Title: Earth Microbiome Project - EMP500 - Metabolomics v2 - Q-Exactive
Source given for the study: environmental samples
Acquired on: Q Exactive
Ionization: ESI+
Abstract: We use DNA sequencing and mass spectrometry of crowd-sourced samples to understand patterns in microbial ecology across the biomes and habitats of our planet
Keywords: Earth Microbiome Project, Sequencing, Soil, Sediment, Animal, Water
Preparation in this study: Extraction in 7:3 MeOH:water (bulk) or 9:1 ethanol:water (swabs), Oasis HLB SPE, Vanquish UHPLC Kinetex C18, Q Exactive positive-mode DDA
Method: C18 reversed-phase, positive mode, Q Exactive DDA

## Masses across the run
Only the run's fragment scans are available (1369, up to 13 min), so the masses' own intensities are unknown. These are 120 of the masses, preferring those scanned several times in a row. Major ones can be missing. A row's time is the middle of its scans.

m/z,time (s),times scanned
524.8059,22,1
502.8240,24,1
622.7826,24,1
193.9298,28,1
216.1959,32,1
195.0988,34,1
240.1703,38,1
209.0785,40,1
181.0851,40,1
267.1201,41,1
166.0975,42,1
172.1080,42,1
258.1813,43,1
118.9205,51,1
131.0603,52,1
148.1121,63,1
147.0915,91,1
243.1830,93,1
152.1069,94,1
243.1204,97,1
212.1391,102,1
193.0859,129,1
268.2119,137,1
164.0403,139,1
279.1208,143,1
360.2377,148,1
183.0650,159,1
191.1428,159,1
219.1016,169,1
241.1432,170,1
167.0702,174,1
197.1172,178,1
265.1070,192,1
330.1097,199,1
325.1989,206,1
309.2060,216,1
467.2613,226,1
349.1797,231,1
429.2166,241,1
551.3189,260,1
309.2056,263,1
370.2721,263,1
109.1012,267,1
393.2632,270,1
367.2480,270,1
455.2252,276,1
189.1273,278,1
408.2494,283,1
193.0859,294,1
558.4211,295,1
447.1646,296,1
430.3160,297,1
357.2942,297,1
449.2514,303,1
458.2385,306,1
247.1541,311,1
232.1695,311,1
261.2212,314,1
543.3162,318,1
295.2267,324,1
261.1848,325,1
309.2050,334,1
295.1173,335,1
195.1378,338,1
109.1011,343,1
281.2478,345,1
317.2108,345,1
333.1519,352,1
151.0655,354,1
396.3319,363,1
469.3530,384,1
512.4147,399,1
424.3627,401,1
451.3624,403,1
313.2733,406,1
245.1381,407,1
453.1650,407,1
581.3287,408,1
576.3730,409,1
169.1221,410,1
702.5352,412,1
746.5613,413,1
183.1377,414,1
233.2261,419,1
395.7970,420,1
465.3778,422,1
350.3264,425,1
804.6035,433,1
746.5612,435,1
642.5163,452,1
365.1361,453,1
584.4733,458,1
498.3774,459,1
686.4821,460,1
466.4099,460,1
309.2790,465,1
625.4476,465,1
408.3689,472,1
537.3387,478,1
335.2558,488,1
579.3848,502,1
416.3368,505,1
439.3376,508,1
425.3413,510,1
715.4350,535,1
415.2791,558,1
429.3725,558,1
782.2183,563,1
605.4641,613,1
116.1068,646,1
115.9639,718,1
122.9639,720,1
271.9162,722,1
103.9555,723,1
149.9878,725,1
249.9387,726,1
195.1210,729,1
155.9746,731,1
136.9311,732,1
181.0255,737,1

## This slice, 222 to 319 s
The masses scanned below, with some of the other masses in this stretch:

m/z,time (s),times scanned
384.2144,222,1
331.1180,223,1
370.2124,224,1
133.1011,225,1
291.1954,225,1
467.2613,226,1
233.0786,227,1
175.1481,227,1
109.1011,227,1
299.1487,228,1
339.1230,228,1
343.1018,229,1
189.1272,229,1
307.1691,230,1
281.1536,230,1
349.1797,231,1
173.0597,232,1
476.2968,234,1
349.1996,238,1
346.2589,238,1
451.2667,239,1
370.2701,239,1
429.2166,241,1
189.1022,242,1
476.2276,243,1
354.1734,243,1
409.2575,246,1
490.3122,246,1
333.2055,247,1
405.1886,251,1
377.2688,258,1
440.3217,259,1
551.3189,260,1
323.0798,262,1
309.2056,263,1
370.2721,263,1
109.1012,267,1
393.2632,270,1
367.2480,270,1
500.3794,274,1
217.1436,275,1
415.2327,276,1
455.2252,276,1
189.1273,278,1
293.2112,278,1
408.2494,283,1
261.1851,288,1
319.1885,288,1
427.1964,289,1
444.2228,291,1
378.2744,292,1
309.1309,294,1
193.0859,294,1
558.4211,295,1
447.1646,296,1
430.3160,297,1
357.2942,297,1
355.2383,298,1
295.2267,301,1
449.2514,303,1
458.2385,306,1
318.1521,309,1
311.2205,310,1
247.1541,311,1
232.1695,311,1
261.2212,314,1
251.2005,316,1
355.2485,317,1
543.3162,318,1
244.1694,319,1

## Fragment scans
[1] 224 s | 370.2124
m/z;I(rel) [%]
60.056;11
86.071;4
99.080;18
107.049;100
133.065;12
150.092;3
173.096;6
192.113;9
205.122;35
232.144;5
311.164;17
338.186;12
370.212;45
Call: Ion formula probably C21H28N3O3+. Estimated probability 0.81.
Peak formulas, by exact mass:
- 86.071 = C3H8N3+
- 99.080 = C6H11O+
- 107.049 = C7H7O+
- 133.065 = C9H9O+
- 173.096 = C12H13O+
- 192.113 = C10H14N3O+
- 205.122 = C13H17O2+
- 232.144 = C13H18N3O+
- 311.164 = C20H23O3+ (CH5N3 lost)
- 338.186 = C20H24N3O2+ (CH4O lost)
- 370.212 = C21H28N3O3+ precursor

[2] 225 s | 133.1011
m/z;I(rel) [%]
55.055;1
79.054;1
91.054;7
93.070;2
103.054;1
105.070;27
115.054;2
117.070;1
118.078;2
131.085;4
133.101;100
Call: The ion is C10H13+. Estimated probability 1.00.
Peak formulas, by exact mass:
- 79.054 = C6H7+ (C4H6 lost)
- 91.054 = C7H7+ (C3H6 lost)
- 93.070 = C7H9+ (C3H4 lost)
- 105.070 = C8H9+ (C2H4 lost)
- 117.070 = C9H9+ (CH4 lost)
- 133.101 = C10H13+ precursor

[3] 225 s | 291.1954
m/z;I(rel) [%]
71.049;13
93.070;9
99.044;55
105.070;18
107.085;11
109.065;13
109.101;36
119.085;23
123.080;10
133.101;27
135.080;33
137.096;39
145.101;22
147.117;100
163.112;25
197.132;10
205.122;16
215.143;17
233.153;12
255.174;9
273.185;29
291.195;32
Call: C18H27O3+; most likely C18H26O3 as [M+H]+. No structure assigned. Estimated probability 0.80.
Peak formulas, by exact mass:
- 71.049 = C4H7O+
- 93.070 = C7H9+
- 99.044 = C5H7O2+
- 105.070 = C8H9+
- 107.085 = C8H11+
- 109.065 = C7H9O+
- 109.101 = C8H13+
- 119.085 = C9H11+
- 123.080 = C8H11O+
- 133.101 = C10H13+
- 135.080 = C9H11O+
- 137.096 = C9H13O+
- 145.101 = C11H13+
- 147.117 = C11H15+
- 163.112 = C11H15O+
- 197.132 = C15H17+
- 205.122 = C13H17O2+ (C5H10O lost)
- 215.143 = C15H19O+ (C3H8O2 lost)
- 233.153 = C15H21O2+ (C3H6O lost)
- 255.174 = C18H23O+ (2 H2O lost)
- 273.185 = C18H25O2+ (H2O lost)
- 291.195 = C18H27O3+ precursor

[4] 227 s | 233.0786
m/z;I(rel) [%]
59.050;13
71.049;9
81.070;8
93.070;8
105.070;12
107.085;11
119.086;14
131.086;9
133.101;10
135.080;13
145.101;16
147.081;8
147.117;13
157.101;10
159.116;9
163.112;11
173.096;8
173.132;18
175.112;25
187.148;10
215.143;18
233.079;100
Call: Ion formula probably C11H14NaO4+. Estimated probability 0.59.
Peak formulas, by exact mass:
- 59.050 = C3H7O+
- 71.049 = C4H7O+
- 81.070 = C6H9+
- 93.070 = C7H9+
- 105.070 = C8H9+
- 107.085 = C8H11+
- 119.086 = C9H11+
- 131.086 = C10H11+
- 135.080 = C9H11O+ (C2H3NaO3 lost)
- 147.081 = C10H11O+ (CH3NaO3 lost)
- 233.079 = C11H14NaO4+ precursor

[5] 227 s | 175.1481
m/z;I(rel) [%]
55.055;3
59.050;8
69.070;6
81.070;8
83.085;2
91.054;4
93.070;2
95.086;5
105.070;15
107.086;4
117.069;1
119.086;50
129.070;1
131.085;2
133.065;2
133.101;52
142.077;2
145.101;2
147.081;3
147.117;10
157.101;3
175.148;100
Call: The ion is C13H19+. Estimated probability 1.00.
Possible structures for C13H20O [M+H-H2O]+ (probability):
- 2,5,5-trimethyl-1,3,6,7-tetrahydronaphthalen-2-ol, CC1(O)CC=C2C(=CCCC2(C)C)C1: 0.12
- CC1=CC2=CC(O)CC(C)(C)C2CC1 (in silico): 0.03
- other: 0.85
Peak formulas, by exact mass:
- 55.055 = C4H7+
- 69.070 = C5H9+
- 81.070 = C6H9+ (C7H10 lost)
- 91.054 = C7H7+ (C6H12 lost)
- 93.070 = C7H9+ (C6H10 lost)
- 95.086 = C7H11+ (C6H8 lost)
- 105.070 = C8H9+ (C5H10 lost)
- 107.086 = C8H11+ (C5H8 lost)
- 119.086 = C9H11+ (C4H8 lost)
- 131.085 = C10H11+ (C3H8 lost)
- 133.101 = C10H13+ (C3H6 lost)
- 147.117 = C11H15+ (C2H4 lost)
- 175.148 = C13H19+ precursor

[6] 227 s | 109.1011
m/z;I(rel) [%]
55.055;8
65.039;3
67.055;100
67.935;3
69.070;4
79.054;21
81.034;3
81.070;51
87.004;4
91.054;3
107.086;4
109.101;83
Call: The ion is C8H13+. Estimated probability 1.00.
Peak formulas, by exact mass:
- 55.055 = C4H7+ (C4H6 lost)
- 67.055 = C5H7+ (C3H6 lost)
- 79.054 = C6H7+ (C2H6 lost)
- 81.070 = C6H9+ (C2H4 lost)
- 109.101 = C8H13+ precursor

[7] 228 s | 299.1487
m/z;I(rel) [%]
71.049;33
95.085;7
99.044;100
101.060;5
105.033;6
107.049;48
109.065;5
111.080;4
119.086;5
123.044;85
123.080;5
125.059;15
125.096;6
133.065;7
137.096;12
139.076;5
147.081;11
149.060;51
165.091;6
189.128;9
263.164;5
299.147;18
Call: C15H23O6+; most likely C15H22O6 as [M+H]+. No structure assigned. Estimated probability 0.88.
Possible structures for C15H22O6 [M+H]+ (probability):
- CC(=CCO)C(=O)OC1C(=O)C(CO)=CC(O)C1C(C)C: 0.14
- other: 0.86
Peak formulas, by exact mass:
- 71.049 = C4H7O+
- 95.085 = C7H11+
- 99.044 = C5H7O2+
- 101.060 = C5H9O2+
- 105.033 = C7H5O+
- 107.049 = C7H7O+
- 109.065 = C7H9O+
- 111.080 = C7H11O+
- 119.086 = C9H11+
- 123.044 = C7H7O2+
- 123.080 = C8H11O+
- 125.059 = C7H9O2+
- 125.096 = C8H13O+
- 133.065 = C9H9O+
- 137.096 = C9H13O+
- 139.076 = C8H11O2+
- 147.081 = C10H11O+
- 149.060 = C9H9O2+
- 165.091 = C10H13O2+
- 189.128 = C13H17O+
- 299.147 = C15H23O6+ precursor

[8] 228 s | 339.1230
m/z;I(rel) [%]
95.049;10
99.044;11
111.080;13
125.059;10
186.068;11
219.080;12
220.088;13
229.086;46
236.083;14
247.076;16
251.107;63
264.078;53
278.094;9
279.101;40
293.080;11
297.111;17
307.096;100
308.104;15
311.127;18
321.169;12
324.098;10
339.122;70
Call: Ion formula probably C20H19O5+. Estimated probability 0.78.
Peak formulas, by exact mass:
- 95.049 = C6H7O+
- 99.044 = C5H7O2+
- 111.080 = C7H11O+
- 125.059 = C7H9O2+
- 186.068 = C12H10O2+•
- 219.080 = C16H11O+
- 220.088 = C16H12O+•
- 229.086 = C14H13O3+
- 236.083 = C16H12O2+•
- 247.076 = C17H11O2+ (C3H8O3 lost)
- 251.107 = C17H15O2+ (C3H4O3 lost)
- 264.078 = C17H12O3+•
- 279.101 = C18H15O3+ (C2H4O2 lost)
- 293.080 = C18H13O4+ (C2H6O lost)
- 307.096 = C19H15O4+ (CH4O lost)
- 308.104 = C19H16O4+•
- 311.127 = C19H19O4+ (CO lost)
- 339.122 = C20H19O5+ precursor

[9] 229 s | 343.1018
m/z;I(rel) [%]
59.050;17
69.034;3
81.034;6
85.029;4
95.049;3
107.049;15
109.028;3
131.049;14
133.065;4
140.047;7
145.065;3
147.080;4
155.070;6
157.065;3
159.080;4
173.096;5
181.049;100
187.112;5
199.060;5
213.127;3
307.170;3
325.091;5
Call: C15H19O9+; most likely C15H18O9 as [M+H]+. No structure assigned. Estimated probability 0.79.
Peak formulas, by exact mass:
- 59.050 = C3H7O+
- 81.034 = C5H5O+
- 85.029 = C4H5O2+
- 107.049 = C7H7O+
- 131.049 = C9H7O+
- 155.070 = C8H11O3+
- 173.096 = C12H13O+
- 181.049 = C9H9O4+
- 187.112 = C13H15O+
- 199.060 = C9H11O5+
- 325.091 = C15H17O8+ (H2O lost)

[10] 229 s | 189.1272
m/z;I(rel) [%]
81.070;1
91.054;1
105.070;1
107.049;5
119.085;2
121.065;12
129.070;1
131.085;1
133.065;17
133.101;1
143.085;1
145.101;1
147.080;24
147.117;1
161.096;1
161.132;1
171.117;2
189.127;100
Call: Level 3: related to the [M+H-H2O]+ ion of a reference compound, Cc1ccc2c(c1)C1(C(C)C)CCC2(C)OO1, with -C2H2 (-26.0157 Da). Ion formula C13H17O+. Treat the relationship as a lead only.
Peak formulas, by exact mass:
- 81.070 = C6H9+
- 91.054 = C7H7+ (C6H10O lost)
- 105.070 = C8H9+ (C5H8O lost)
- 119.085 = C9H11+ (C4H6O lost)
- 121.065 = C8H9O+ (C5H8 lost)
- 129.070 = C10H9+ (C3H8O lost)
- 131.085 = C10H11+ (C3H6O lost)
- 133.065 = C9H9O+ (C4H8 lost)
- 133.101 = C10H13+ (C3H4O lost)
- 145.101 = C11H13+ (C2H4O lost)
- 147.080 = C10H11O+ (C3H6 lost)
- 147.117 = C11H15+ (C2H2O lost)
- 161.096 = C11H13O+ (C2H4 lost)
- 161.132 = C12H17+ (CO lost)
- 171.117 = C13H15+ (H2O lost)
- 189.127 = C13H17O+ precursor

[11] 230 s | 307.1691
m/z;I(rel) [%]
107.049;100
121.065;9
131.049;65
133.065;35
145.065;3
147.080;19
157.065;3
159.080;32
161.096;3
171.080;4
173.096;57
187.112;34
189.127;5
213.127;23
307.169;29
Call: The ion is C21H23O2+. Estimated probability 0.98.
Peak formulas, by exact mass:
- 107.049 = C7H7O+
- 121.065 = C8H9O+
- 131.049 = C9H7O+
- 133.065 = C9H9O+
- 147.080 = C10H11O+
- 159.080 = C11H11O+
- 171.080 = C12H11O+
- 173.096 = C12H13O+
- 187.112 = C13H15O+
- 189.127 = C13H17O+
- 213.127 = C15H17O+ (C6H6O lost)
- 307.169 = C21H23O2+ precursor

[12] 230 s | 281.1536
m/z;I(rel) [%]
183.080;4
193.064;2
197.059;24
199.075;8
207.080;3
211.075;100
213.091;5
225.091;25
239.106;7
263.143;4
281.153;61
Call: The ion is C19H21O2+. Estimated probability 1.00.
Peak formulas, by exact mass:
- 183.080 = C13H11O+ (C6H10O lost)
- 197.059 = C13H9O2+ (C6H12 lost)
- 199.075 = C13H11O2+ (C6H10 lost)
- 211.075 = C14H11O2+ (C5H10 lost)
- 213.091 = C14H13O2+ (C5H8 lost)
- 225.091 = C15H13O2+ (C4H8 lost)
- 239.106 = C16H15O2+ (C3H6 lost)
- 281.153 = C19H21O2+ precursor

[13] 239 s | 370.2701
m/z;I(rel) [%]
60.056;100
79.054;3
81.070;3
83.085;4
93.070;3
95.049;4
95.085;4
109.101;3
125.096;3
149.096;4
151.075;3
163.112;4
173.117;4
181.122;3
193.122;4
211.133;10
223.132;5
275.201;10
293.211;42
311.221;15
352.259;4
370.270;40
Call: Ion C19H36N3O4+; neutral C19H35N3O4, RDBE 4; structure open.
Peak formulas, by exact mass:
- 95.049 = C6H7O+
- 95.085 = C7H11+
- 163.112 = C11H15O+
- 193.122 = C12H17O2+
- 211.133 = C12H19O3+
- 223.132 = C13H19O3+
- 275.201 = C18H27O2+
- 293.211 = C18H29O3+ (CH7N3O lost)
- 311.221 = C18H31O4+ (CH5N3 lost)
- 370.270 = C19H36N3O4+ precursor

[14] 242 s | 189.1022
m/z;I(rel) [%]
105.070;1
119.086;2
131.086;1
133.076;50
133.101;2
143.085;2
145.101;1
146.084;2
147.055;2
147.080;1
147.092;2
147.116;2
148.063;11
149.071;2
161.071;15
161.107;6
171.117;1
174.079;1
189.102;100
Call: C11H13N2O+; most likely C11H12N2O as [M+H]+. No structure assigned. Estimated probability 0.74.
Possible structures for C11H12N2O [M+H]+ (probability):
- 1-methyl-3-prop-2-enylbenzimidazol-2-one, C=CCn1c(=O)n(C)c2ccccc21: 0.10
- other: 0.90
Peak formulas, by exact mass:
- 119.086 = C9H11+ (C2H2N2O lost)
- 133.076 = C8H9N2+ (C3H4O lost)
- 147.092 = C9H11N2+ (C2H2O lost)
- 148.063 = C8H8N2O+•
- 161.071 = C9H9N2O+ (C2H4 lost)
- 161.107 = C10H13N2+ (CO lost)
- 189.102 = C11H13N2O+ precursor

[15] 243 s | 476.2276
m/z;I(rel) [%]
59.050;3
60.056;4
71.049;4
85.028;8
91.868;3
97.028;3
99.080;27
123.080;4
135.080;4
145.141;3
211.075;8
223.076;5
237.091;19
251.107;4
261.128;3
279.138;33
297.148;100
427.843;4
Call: C25H34NO8+; most likely C25H30O8 as [M+NH4]+. No structure assigned. Estimated probability 0.97.
Possible structures for C25H30O8 [M+NH4]+ (probability):
- O=C1CCCCc2ccc(O)c(c2)-c2cc(ccc2OC2OC(CO)C(O)C(O)C2O)CC1: 0.14
- O=C1CCCCc2ccc(OC3OC(CO)C(O)C(O)C3O)c(c2)Oc2ccc(cc2)CC1: 0.11
- other: 0.75
Peak formulas, by exact mass:
- 85.028 = C4H5O2+
- 99.080 = C6H11O+
- 135.080 = C9H11O+
- 211.075 = C14H11O2+
- 223.076 = C15H11O2+
- 237.091 = C16H13O2+
- 279.138 = C19H19O2+
- 297.148 = C19H21O3+

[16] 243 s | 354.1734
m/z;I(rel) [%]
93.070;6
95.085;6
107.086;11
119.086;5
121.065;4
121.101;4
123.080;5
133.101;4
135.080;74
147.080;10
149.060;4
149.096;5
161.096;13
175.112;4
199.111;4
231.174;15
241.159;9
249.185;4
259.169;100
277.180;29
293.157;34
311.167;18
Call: The ion is C18H28NO4S+. Estimated probability 0.96.
Peak formulas, by exact mass:
- 93.070 = C7H9+
- 95.085 = C7H11+
- 107.086 = C8H11+
- 119.086 = C9H11+
- 123.080 = C8H11O+
- 133.101 = C10H13+
- 135.080 = C9H11O+
- 147.080 = C10H11O+
- 149.060 = C9H9O2+
- 149.096 = C10H13O+
- 161.096 = C11H13O+
- 175.112 = C12H15O+
- 231.174 = C16H23O+
- 241.159 = C17H21O+
- 259.169 = C17H23O2+ (CH5NO2S lost)
- 277.180 = C17H25O3+ (CH3NOS lost)
- 293.157 = C17H25O2S+ (CH3NO2 lost)
- 311.167 = C17H27O3S+ (HNCO lost)

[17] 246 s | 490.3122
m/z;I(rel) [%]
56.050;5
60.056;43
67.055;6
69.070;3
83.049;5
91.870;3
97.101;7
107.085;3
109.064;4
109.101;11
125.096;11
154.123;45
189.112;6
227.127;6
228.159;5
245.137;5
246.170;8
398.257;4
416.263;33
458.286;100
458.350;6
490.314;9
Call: C23H44N3O8+; most likely C23H43N3O8 as [M+H]+. No structure assigned. Estimated probability 0.92.
Peak formulas, by exact mass:
- 56.050 = C3H6N+
- 67.055 = C5H7+
- 83.049 = C5H7O+
- 97.101 = C7H13+
- 109.064 = C7H9O+
- 109.101 = C8H13+
- 125.096 = C8H13O+
- 154.123 = C9H16NO+
- 189.112 = C9H17O4+
- 228.159 = C12H22NO3+
- 246.170 = C12H24NO4+
- 416.263 = C21H38NO7+ (C2H6N2O lost)
- 458.286 = C22H40N3O7+ (CH4O lost)
- 490.314 = C23H44N3O8+ precursor

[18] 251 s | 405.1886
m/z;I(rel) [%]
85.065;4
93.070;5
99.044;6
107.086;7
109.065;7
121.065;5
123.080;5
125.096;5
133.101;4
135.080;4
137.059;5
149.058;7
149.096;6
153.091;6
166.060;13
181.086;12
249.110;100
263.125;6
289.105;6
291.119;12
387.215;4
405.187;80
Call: C20H30NaO7+; most likely C20H30O7 as [M+Na]+. No structure assigned. Estimated probability 0.90.
Possible structures for C20H30O7 [M+Na]+ (probability):
- Botcinin I, CCCCC(=O)C=CC(=O)OC1C(C)OC2(C)C(O)C(C)C(=O)OC2C1C: 0.24
- other: 0.76
Peak formulas, by exact mass:
- 93.070 = C7H9+
- 99.044 = C5H7O2+
- 107.086 = C8H11+
- 109.065 = C7H9O+
- 121.065 = C8H9O+
- 123.080 = C8H11O+
- 125.096 = C8H13O+
- 133.101 = C10H13+
- 137.059 = C8H9O2+
- 149.058 = C7H10NaO2+
- 149.096 = C10H13O+
- 153.091 = C9H13O2+
- 181.086 = C10H13O3+
- 249.110 = C12H18NaO4+
- 263.125 = C13H20NaO4+
- 289.105 = C14H18NaO5+
- 405.187 = C20H30NaO7+ precursor

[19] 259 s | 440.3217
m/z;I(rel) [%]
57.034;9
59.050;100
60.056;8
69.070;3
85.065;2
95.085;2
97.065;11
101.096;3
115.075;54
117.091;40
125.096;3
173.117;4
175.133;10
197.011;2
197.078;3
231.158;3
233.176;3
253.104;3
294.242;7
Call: C21H46NO8+; most likely C21H42O8 as [M+NH4]+. No structure assigned. Estimated probability 0.98. Likely class: Organooxygen compounds.
Possible structures for C21H42O8 [M+NH4]+ (probability):
- CC(O)COC(C)COC(C)COC(C)COC(C)COC(C)COCC1CO1 (in silico): 0.10
- CC(=O)COC(C)COC(C)COC(C)COC(C)COC(C)COC(C)CO (in silico): 0.03
- other: 0.87
Peak formulas, by exact mass:
- 57.034 = C3H5O+
- 59.050 = C3H7O+
- 97.065 = C6H9O+
- 115.075 = C6H11O2+
- 117.091 = C6H13O2+
- 173.117 = C9H17O3+
- 175.133 = C9H19O3+
- 294.242 = C18H32NO2+

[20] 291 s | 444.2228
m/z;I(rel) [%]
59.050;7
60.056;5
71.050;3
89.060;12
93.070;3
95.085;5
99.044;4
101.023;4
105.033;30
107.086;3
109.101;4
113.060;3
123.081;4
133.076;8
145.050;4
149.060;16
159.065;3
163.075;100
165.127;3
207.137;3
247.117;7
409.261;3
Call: C21H34NO9+; most likely C21H30O9 as [M+NH4]+. No structure assigned. A better scan would help confirm this. Estimated probability 0.79.
Peak formulas, by exact mass:
- 59.050 = C3H7O+
- 89.060 = C4H9O2+
- 95.085 = C7H11+
- 99.044 = C5H7O2+
- 105.033 = C7H5O+
- 109.101 = C8H13+
- 145.050 = C6H9O4+
- 149.060 = C9H9O2+
- 163.075 = C10H11O2+
- 247.117 = C11H19O6+

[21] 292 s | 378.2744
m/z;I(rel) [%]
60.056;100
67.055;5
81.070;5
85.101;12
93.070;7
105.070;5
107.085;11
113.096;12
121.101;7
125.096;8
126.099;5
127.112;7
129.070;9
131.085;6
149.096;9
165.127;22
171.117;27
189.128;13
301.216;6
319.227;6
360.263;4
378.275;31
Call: Formula candidates: C21H36N3O3+ 0.90. The first would be C21H35N3O3 as [M+H]+. Assuming C21H36N3O3+: fragment formulas: 319.227 C20H31O3+, 301.216 C20H29O2+, 189.128 C13H17O+, 171.117 C13H15+, 165.127 C11H17O+, 149.096 C10H13O+, 131.085 C10H11+, 129.070 C10H9+, 127.112 C8H15O+, 125.096 C8H13O+, 121.101 C9H13+, 113.096 C7H13O+, 107.085 C8H11+, 105.070 C8H9+, 93.070 C7H9+, 85.101 C6H13+, 81.070 C6H9+, 67.055 C5H7+. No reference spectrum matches.

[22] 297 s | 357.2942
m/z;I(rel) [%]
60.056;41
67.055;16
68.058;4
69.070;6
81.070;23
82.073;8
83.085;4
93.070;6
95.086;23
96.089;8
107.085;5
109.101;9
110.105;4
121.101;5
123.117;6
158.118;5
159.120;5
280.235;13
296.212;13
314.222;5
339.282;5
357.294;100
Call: Ion formula probably C19H38N3O3+. What was isolated is the M+1 isotope of that ion. Estimated probability 0.65.

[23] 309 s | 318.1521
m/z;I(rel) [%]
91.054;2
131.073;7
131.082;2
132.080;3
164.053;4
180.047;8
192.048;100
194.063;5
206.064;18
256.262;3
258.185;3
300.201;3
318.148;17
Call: Ion formula probably C18H24NO2S+. Estimated probability 0.70.
Peak formulas, by exact mass:
- 164.053 = C9H10NS+
- 180.047 = C9H10NOS+
- 192.048 = C10H10NOS+
- 194.063 = C10H12NOS+
- 206.064 = C11H12NOS+

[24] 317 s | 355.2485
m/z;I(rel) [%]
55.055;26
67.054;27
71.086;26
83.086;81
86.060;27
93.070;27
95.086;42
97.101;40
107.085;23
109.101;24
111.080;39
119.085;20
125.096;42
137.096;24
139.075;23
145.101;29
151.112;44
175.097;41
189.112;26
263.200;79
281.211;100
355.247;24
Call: C20H35O5+; most likely C20H34O5 as [M+H]+. No structure assigned. Estimated probability 0.79.
Peak formulas, by exact mass:
- 55.055 = C4H7+
- 67.054 = C5H7+
- 71.086 = C5H11+
- 83.086 = C6H11+
- 93.070 = C7H9+
- 95.086 = C7H11+
- 97.101 = C7H13+
- 107.085 = C8H11+
- 109.101 = C8H13+
- 111.080 = C7H11O+
- 119.085 = C9H11+
- 125.096 = C8H13O+
- 137.096 = C9H13O+
- 139.075 = C8H11O2+
- 145.101 = C11H13+
- 151.112 = C10H15O+
- 175.097 = C8H15O4+
- 189.112 = C9H17O4+
- 263.200 = C17H27O2+ (C3H8O3 lost)
- 281.211 = C17H29O3+ (C3H6O2 lost)
- 355.247 = C20H35O5+ precursor

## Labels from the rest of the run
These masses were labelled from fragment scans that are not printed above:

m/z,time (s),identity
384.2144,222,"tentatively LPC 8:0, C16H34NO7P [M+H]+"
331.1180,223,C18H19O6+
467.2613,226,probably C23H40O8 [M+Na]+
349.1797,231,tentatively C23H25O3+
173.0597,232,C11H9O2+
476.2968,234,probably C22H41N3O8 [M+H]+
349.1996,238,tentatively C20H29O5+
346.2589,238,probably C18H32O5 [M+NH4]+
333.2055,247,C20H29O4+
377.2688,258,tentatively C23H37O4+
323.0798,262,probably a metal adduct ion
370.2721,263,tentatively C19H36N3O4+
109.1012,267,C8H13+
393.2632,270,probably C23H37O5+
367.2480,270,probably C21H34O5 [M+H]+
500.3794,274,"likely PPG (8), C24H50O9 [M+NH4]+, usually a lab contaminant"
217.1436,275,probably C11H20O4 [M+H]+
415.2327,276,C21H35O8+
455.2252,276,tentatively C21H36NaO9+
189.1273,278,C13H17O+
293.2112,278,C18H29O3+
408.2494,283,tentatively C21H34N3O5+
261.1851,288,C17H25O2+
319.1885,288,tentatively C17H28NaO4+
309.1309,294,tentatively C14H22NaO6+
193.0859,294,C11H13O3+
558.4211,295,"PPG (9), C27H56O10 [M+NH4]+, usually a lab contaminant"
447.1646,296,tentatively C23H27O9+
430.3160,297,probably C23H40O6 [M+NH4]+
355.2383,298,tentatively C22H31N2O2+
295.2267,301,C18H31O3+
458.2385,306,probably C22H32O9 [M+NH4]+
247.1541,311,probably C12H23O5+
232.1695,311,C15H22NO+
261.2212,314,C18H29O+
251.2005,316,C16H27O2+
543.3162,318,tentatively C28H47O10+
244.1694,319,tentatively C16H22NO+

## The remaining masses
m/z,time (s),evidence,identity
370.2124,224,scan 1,tentatively C21H28N3O3+
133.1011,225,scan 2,C10H13+
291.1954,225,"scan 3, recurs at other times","probably C18H26O3 [M+H]+ (perhaps background, or a peak's tail)"
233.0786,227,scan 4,tentatively C11H14NaO4+
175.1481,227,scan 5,C13H19+
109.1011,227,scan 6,C8H13+
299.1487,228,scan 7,probably C15H22O6 [M+H]+
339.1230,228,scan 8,tentatively C20H19O5+
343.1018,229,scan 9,probably C15H18O9 [M+H]+
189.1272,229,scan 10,C13H17O+
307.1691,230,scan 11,C21H23O2+
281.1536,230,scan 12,C19H21O2+
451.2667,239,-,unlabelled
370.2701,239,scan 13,C19H36N3O4+
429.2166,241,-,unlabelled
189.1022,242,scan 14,probably C11H12N2O [M+H]+
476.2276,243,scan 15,probably C25H30O8 [M+NH4]+
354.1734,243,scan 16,C18H28NO4S+
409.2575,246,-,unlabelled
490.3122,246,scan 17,probably C23H43N3O8 [M+H]+
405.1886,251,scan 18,probably C20H30O7 [M+Na]+
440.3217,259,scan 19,probably C21H42O8 [M+NH4]+
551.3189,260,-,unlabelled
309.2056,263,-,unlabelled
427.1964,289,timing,probably [M+H]+ of the molecule that gives 444.2228 (C21H30O9)
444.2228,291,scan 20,probably C21H30O9 [M+NH4]+
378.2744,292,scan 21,unlabelled
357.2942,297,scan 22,perhaps an isotope peak of C19H38N3O3+
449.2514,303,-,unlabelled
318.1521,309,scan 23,tentatively C18H24NO2S+
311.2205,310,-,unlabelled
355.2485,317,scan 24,probably C20H34O5 [M+H]+

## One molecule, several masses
- At 291 s, 2 masses probably come from one molecule, C21H30O9: 444.2228 [M+NH4]+ and 427.1964 [M+H]+.